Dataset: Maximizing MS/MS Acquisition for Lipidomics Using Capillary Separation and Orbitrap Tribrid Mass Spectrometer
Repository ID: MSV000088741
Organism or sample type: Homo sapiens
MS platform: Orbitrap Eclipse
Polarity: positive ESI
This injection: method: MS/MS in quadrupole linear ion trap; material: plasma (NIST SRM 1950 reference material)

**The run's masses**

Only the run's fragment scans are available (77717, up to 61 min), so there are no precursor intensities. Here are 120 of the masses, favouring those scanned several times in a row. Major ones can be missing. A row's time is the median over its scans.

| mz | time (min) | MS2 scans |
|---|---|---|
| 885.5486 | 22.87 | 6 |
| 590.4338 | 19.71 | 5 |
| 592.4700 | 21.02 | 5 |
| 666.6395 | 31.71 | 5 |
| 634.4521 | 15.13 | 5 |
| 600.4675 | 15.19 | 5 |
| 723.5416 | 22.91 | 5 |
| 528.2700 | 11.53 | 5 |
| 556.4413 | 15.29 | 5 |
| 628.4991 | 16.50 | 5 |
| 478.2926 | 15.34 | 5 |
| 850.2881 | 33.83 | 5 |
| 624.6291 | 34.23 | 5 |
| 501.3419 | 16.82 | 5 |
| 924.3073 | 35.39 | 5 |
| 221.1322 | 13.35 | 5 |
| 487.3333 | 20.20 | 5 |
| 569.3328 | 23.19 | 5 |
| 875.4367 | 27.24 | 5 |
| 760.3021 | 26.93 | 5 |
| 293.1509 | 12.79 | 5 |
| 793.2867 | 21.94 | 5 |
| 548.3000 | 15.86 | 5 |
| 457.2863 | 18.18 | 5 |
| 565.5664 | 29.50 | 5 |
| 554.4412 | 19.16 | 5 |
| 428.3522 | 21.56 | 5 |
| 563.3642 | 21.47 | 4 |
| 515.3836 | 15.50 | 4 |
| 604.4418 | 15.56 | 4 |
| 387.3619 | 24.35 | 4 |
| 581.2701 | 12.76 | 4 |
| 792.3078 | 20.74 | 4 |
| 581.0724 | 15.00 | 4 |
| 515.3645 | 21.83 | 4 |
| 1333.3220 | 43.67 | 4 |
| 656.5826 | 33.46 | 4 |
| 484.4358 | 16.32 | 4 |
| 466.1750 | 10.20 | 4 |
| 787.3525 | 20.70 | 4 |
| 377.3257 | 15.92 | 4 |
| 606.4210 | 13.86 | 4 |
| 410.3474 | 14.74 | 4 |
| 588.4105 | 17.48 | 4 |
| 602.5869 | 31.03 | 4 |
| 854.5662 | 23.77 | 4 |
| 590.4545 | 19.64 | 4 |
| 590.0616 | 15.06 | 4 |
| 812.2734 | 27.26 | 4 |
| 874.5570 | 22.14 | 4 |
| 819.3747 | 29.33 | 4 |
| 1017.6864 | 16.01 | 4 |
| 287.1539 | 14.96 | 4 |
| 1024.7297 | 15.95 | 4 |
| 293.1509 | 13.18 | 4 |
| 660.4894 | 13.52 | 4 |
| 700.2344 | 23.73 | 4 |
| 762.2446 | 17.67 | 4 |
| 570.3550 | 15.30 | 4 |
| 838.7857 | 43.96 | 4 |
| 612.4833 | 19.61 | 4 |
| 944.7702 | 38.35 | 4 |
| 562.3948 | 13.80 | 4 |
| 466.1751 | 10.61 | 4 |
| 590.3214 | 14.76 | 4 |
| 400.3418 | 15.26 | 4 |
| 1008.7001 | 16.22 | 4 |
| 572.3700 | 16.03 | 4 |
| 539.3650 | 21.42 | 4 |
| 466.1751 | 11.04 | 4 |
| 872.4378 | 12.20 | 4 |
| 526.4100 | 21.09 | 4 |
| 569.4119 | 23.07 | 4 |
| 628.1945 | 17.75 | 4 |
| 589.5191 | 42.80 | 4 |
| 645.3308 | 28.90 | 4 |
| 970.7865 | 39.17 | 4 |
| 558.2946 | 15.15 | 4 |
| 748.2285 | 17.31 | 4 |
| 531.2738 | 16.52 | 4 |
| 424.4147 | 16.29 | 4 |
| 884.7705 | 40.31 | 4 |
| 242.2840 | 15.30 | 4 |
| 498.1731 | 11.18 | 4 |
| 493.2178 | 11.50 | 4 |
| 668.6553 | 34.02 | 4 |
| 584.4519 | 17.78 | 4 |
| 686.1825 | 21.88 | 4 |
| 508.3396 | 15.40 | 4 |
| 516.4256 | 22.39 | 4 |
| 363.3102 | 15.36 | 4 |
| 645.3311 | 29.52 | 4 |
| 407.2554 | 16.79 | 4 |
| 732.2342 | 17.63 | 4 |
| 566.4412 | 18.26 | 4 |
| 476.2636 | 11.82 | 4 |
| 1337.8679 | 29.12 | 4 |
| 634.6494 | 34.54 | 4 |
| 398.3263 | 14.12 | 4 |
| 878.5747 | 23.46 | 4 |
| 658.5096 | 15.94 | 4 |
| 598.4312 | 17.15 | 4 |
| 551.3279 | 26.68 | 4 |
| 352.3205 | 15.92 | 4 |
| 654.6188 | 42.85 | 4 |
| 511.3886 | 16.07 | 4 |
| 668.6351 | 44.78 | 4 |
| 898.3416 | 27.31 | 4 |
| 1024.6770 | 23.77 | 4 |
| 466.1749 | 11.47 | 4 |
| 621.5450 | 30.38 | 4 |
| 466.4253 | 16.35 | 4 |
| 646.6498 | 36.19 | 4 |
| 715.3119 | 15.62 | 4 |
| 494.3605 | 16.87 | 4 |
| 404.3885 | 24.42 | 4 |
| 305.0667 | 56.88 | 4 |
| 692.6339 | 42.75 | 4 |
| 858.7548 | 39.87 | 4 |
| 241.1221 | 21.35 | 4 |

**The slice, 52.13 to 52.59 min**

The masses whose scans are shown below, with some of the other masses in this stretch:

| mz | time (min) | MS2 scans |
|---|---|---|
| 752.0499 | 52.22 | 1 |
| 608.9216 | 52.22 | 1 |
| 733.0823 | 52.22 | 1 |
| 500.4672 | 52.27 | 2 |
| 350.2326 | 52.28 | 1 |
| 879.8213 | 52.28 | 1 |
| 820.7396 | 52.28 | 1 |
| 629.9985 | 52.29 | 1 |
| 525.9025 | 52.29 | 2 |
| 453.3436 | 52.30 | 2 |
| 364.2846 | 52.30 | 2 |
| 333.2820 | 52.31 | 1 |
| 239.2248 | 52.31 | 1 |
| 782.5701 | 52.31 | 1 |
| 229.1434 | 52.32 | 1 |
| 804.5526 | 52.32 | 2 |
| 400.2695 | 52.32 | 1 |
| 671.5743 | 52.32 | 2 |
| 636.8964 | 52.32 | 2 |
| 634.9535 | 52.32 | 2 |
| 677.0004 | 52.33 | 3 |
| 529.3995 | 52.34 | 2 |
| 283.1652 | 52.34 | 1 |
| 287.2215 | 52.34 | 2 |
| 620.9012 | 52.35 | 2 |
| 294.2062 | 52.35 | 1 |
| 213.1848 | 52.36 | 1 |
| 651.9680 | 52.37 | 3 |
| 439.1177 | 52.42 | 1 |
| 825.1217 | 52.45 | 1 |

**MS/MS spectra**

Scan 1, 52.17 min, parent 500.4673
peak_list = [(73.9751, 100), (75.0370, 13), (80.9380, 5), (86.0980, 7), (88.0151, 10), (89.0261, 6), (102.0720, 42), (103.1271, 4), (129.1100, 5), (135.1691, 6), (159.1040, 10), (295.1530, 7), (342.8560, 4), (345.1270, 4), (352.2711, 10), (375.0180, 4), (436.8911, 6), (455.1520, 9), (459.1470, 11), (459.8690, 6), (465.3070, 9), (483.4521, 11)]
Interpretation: Best ion formula, uncertain: C30H62NO4+. Some main peaks are unassigned, so the spectrum may be mixed.

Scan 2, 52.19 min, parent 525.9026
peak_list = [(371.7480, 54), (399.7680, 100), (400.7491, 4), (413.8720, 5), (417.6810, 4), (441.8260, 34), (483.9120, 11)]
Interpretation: Reads as inorganic or metal-containing ion. (p = 0.65)

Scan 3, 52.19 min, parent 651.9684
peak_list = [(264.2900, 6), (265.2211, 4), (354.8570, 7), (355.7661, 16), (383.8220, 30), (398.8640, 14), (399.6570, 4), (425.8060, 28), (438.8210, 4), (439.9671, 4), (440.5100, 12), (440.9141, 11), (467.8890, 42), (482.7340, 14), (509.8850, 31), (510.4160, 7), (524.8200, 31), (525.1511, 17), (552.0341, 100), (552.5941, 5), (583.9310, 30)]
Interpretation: Reads as inorganic or metal-containing ion. (p = 0.65)

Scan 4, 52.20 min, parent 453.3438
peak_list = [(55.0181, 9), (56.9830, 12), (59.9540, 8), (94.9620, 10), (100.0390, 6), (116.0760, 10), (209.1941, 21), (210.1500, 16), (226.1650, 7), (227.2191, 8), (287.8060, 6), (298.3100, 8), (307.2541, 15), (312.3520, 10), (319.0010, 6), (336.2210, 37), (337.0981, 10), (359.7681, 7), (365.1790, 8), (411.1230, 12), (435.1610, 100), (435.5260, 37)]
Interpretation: Not annotated.

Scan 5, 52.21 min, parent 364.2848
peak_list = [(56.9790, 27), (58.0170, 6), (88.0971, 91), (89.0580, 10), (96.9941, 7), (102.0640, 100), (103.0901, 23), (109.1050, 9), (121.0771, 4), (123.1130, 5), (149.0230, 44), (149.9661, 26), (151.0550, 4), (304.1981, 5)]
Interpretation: Best ion formula, uncertain: C22H38NO3+. Some main peaks are unassigned, so the spectrum may be mixed.

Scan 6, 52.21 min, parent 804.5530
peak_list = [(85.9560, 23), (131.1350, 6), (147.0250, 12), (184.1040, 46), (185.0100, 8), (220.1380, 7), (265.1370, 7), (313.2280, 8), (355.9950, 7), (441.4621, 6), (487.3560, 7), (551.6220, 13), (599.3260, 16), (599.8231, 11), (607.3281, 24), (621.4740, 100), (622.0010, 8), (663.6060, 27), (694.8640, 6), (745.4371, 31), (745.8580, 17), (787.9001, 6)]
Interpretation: Best ion formula, uncertain: C44H80NNaO8P+. This scan alone may not settle the call. Some main peaks are unassigned, so the spectrum may be mixed.

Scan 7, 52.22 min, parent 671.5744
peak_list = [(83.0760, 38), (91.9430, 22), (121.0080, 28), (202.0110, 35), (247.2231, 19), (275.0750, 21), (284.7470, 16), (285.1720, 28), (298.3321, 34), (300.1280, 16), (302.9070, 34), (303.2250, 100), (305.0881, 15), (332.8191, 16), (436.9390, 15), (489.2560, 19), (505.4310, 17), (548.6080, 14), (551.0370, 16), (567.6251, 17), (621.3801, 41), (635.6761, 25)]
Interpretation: Best ion formula, uncertain: C45H76NaO2+. This ion alone may not settle the call.

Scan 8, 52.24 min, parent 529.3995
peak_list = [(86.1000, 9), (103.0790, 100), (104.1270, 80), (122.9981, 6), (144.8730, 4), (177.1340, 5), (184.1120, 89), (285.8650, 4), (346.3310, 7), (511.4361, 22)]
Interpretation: Best ion formula, uncertain: C32H53N2O4+. This scan alone may not settle the call.

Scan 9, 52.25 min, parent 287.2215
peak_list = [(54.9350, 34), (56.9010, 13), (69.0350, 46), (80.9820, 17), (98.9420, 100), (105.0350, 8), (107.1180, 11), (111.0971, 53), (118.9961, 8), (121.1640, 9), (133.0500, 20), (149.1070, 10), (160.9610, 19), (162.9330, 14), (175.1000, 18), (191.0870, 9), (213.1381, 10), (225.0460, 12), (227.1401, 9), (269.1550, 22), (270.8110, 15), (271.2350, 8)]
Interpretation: Best ion formula, uncertain: C16H31O4+. This scan alone may not settle the call. Some main peaks are unassigned, so the spectrum may be mixed.

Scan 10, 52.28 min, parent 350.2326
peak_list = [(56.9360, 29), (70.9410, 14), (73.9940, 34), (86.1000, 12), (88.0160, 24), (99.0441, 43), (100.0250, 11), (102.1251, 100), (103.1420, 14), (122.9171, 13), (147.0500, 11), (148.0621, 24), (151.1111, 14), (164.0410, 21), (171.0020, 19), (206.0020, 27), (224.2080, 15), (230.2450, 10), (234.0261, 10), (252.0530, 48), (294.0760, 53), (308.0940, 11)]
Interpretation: Best ion formula, uncertain: C20H32NO4+. Some main peaks are unassigned, so the spectrum may be mixed.

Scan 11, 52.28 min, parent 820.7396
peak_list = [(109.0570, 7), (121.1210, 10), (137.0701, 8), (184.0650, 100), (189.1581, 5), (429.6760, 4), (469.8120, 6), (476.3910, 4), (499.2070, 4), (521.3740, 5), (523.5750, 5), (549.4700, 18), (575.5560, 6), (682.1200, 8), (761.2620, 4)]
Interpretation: Best ion formula, uncertain: C51H98NO6+. Some main peaks are unassigned, so the spectrum may be mixed.

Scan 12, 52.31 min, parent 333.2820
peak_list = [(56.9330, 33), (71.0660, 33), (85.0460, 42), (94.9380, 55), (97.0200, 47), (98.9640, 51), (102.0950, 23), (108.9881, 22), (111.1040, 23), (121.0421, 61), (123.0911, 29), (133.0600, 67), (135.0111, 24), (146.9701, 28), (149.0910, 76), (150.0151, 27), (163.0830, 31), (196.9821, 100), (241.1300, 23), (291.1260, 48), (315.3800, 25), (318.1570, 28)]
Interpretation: No annotation.

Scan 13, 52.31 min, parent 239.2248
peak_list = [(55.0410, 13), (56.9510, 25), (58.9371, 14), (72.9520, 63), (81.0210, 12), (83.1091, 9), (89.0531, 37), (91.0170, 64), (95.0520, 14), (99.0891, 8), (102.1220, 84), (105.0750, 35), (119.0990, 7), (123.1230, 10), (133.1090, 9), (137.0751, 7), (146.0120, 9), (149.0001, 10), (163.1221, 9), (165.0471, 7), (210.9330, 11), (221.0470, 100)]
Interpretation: Unknown.

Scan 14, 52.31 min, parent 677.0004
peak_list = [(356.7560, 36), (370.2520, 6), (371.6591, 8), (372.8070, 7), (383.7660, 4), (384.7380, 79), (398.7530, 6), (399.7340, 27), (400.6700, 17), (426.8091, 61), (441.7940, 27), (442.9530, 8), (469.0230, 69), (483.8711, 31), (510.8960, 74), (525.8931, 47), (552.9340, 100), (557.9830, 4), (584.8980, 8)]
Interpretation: Reads as inorganic or metal-containing ion. (p = 0.65)

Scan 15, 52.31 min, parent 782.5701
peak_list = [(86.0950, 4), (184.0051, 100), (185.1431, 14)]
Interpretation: Best ion formula, uncertain: C44H81NO8P+. Some main peaks are unassigned, so the spectrum may be mixed.

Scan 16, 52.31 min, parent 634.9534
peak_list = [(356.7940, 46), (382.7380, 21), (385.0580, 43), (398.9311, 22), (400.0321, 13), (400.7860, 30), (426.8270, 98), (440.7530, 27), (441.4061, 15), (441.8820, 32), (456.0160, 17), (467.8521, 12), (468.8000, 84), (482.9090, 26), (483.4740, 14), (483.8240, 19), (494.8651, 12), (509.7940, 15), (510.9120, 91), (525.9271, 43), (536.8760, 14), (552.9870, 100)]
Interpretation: Reads as inorganic or metal-containing ion. (p = 0.65)

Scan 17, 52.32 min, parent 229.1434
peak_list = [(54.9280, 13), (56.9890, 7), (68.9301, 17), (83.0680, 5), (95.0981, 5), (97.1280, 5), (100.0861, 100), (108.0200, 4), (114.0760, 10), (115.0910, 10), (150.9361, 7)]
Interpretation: Best ion formula, uncertain: C12H21O4+. This ion alone may not settle the call. Some main peaks are unassigned, so the spectrum may be mixed.

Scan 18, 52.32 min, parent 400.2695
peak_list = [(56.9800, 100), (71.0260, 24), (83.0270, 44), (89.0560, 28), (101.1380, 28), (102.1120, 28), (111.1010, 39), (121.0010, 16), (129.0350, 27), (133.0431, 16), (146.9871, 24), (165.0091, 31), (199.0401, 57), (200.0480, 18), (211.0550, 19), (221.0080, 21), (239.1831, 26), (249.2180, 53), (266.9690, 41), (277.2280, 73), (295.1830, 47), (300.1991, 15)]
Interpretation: Best ion formula, uncertain: C21H38NO6+. Some main peaks are unassigned, so the spectrum may be mixed.

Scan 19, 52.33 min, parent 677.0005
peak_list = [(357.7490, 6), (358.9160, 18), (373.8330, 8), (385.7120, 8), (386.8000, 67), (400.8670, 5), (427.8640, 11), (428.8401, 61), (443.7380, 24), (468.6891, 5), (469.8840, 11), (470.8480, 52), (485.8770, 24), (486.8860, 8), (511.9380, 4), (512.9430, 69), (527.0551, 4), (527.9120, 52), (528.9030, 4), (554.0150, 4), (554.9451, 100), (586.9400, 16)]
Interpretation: Reads as inorganic or metal-containing ion. (p = 0.65)

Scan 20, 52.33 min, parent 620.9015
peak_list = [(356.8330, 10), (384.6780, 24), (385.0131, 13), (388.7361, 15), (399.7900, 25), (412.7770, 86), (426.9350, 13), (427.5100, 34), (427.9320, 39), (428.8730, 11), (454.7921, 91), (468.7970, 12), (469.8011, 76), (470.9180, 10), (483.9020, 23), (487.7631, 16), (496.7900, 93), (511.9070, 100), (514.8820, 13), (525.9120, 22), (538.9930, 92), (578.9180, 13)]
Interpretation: Reads as inorganic or metal-containing ion. (p = 0.65)

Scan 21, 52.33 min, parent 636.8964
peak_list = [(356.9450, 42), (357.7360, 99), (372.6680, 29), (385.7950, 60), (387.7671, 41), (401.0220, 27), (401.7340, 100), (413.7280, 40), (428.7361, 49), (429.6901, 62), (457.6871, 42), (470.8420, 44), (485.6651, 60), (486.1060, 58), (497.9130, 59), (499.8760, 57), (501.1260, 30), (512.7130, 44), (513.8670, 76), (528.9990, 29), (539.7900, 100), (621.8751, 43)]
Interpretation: Reads as inorganic or metal-containing ion. (p = 0.65)

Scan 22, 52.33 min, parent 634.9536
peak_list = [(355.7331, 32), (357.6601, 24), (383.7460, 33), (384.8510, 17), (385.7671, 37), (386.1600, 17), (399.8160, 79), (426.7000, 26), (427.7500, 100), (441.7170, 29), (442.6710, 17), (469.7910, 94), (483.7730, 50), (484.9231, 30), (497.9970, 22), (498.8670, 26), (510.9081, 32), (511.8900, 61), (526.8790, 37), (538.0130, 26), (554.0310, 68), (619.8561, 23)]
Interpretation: Reads as inorganic or metal-containing ion. (p = 0.65)

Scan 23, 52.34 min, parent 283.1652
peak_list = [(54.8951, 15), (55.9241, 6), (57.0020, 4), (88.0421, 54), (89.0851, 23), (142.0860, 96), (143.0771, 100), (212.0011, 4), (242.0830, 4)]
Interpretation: Best ion formula, uncertain: C14H23N2O4+. This scan alone may not settle the call. Some main peaks are unassigned, so the spectrum may be mixed.

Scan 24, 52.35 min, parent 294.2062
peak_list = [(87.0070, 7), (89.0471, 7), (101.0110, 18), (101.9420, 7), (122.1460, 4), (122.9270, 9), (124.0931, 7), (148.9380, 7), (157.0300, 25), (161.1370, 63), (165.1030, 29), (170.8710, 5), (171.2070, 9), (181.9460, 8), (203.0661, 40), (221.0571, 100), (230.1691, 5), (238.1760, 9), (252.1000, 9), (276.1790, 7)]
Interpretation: Best ion formula, uncertain: C17H28NO3+. Some main peaks are unassigned, so the spectrum may be mixed.

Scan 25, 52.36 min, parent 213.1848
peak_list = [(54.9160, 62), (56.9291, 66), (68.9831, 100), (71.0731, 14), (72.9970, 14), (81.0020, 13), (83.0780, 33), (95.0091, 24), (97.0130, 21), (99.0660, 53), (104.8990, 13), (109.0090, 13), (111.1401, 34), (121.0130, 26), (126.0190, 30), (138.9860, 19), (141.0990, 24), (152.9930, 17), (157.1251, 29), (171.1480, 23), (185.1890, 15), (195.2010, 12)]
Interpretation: Best ion formula, uncertain: C13H25O2+. Some main peaks are unassigned, so the spectrum may be mixed.

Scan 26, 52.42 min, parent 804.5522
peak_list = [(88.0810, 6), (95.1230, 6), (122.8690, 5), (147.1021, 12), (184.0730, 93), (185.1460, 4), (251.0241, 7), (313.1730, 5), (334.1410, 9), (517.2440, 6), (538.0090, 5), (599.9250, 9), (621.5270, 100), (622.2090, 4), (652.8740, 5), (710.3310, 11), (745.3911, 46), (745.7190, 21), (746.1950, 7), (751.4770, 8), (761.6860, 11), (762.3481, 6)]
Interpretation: PC 38:7, C46H78NO8P, [M+H]+; phosphatidylcholine by its class-specific fragments.
Peak formulas, by exact mass:
- m/z 147.1021 C7H15O3+
- m/z 184.0730 C5H15NO4P+
- m/z 334.1410 C14H25NO6P+

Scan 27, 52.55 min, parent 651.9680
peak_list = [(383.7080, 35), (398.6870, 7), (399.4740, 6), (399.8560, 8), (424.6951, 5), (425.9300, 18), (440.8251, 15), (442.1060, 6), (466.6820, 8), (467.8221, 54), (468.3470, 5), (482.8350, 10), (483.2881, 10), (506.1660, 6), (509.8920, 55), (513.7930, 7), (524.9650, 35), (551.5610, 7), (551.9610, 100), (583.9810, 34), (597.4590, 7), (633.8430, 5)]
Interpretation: Reads as inorganic or metal-containing ion. (p = 0.65)

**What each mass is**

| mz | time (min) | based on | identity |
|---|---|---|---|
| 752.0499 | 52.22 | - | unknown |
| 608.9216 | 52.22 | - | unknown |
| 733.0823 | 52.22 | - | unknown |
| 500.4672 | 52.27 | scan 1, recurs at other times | tentatively C30H62NO4+ (the spectrum may be mixed) (perhaps background, or a peak's tail) |
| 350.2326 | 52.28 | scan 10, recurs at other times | tentatively C20H32NO4+ (the spectrum may be mixed) (perhaps background, or a peak's tail) |
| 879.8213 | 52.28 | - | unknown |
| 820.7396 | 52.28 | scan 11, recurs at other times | tentatively C51H98NO6+ (the spectrum may be mixed) (perhaps background, or a peak's tail) |
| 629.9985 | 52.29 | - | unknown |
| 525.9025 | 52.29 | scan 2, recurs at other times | probably an inorganic or metal-containing ion (perhaps background, or a peak's tail) |
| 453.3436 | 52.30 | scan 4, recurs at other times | unknown (perhaps background, or a peak's tail) |
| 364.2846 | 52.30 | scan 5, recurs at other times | tentatively C22H38NO3+ (the spectrum may be mixed) (perhaps background, or a peak's tail) |
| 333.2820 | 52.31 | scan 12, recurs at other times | unknown (perhaps background, or a peak's tail) |
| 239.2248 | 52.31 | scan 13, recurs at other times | unknown (perhaps background, or a peak's tail) |
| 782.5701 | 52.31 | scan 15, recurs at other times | tentatively C44H81NO8P+ (the spectrum may be mixed) (perhaps background, or a peak's tail) |
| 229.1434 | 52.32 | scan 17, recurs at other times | tentatively C12H21O4+ (the spectrum may be mixed) (perhaps background, or a peak's tail) |
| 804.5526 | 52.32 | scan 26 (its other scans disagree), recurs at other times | PC 38:7, C46H78NO8P [M+H]+ (perhaps background, or a peak's tail) |
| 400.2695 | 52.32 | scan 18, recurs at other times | tentatively C21H38NO6+ (the spectrum may be mixed) (perhaps background, or a peak's tail) |
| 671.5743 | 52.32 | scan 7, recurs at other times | tentatively C45H76NaO2+ (perhaps background, or a peak's tail) |
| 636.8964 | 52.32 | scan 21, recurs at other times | probably an inorganic or metal-containing ion (perhaps background, or a peak's tail) |
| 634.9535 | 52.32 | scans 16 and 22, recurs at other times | probably an inorganic or metal-containing ion (perhaps background, or a peak's tail) |
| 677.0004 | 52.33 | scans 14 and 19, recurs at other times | probably an inorganic or metal-containing ion (perhaps background, or a peak's tail) |
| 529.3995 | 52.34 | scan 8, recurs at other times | tentatively C32H53N2O4+ (perhaps background, or a peak's tail) |
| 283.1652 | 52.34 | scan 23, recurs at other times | tentatively C14H23N2O4+ (the spectrum may be mixed) (perhaps background, or a peak's tail) |
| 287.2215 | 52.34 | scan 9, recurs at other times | tentatively C16H31O4+ (the spectrum may be mixed) (perhaps background, or a peak's tail) |
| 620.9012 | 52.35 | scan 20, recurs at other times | probably an inorganic or metal-containing ion (perhaps background, or a peak's tail) |
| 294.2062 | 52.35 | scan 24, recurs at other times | tentatively C17H28NO3+ (the spectrum may be mixed) (perhaps background, or a peak's tail) |
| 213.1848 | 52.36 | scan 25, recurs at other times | tentatively C13H25O2+ (the spectrum may be mixed) (perhaps background, or a peak's tail) |
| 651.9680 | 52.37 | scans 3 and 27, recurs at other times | probably an inorganic or metal-containing ion (perhaps background, or a peak's tail) |
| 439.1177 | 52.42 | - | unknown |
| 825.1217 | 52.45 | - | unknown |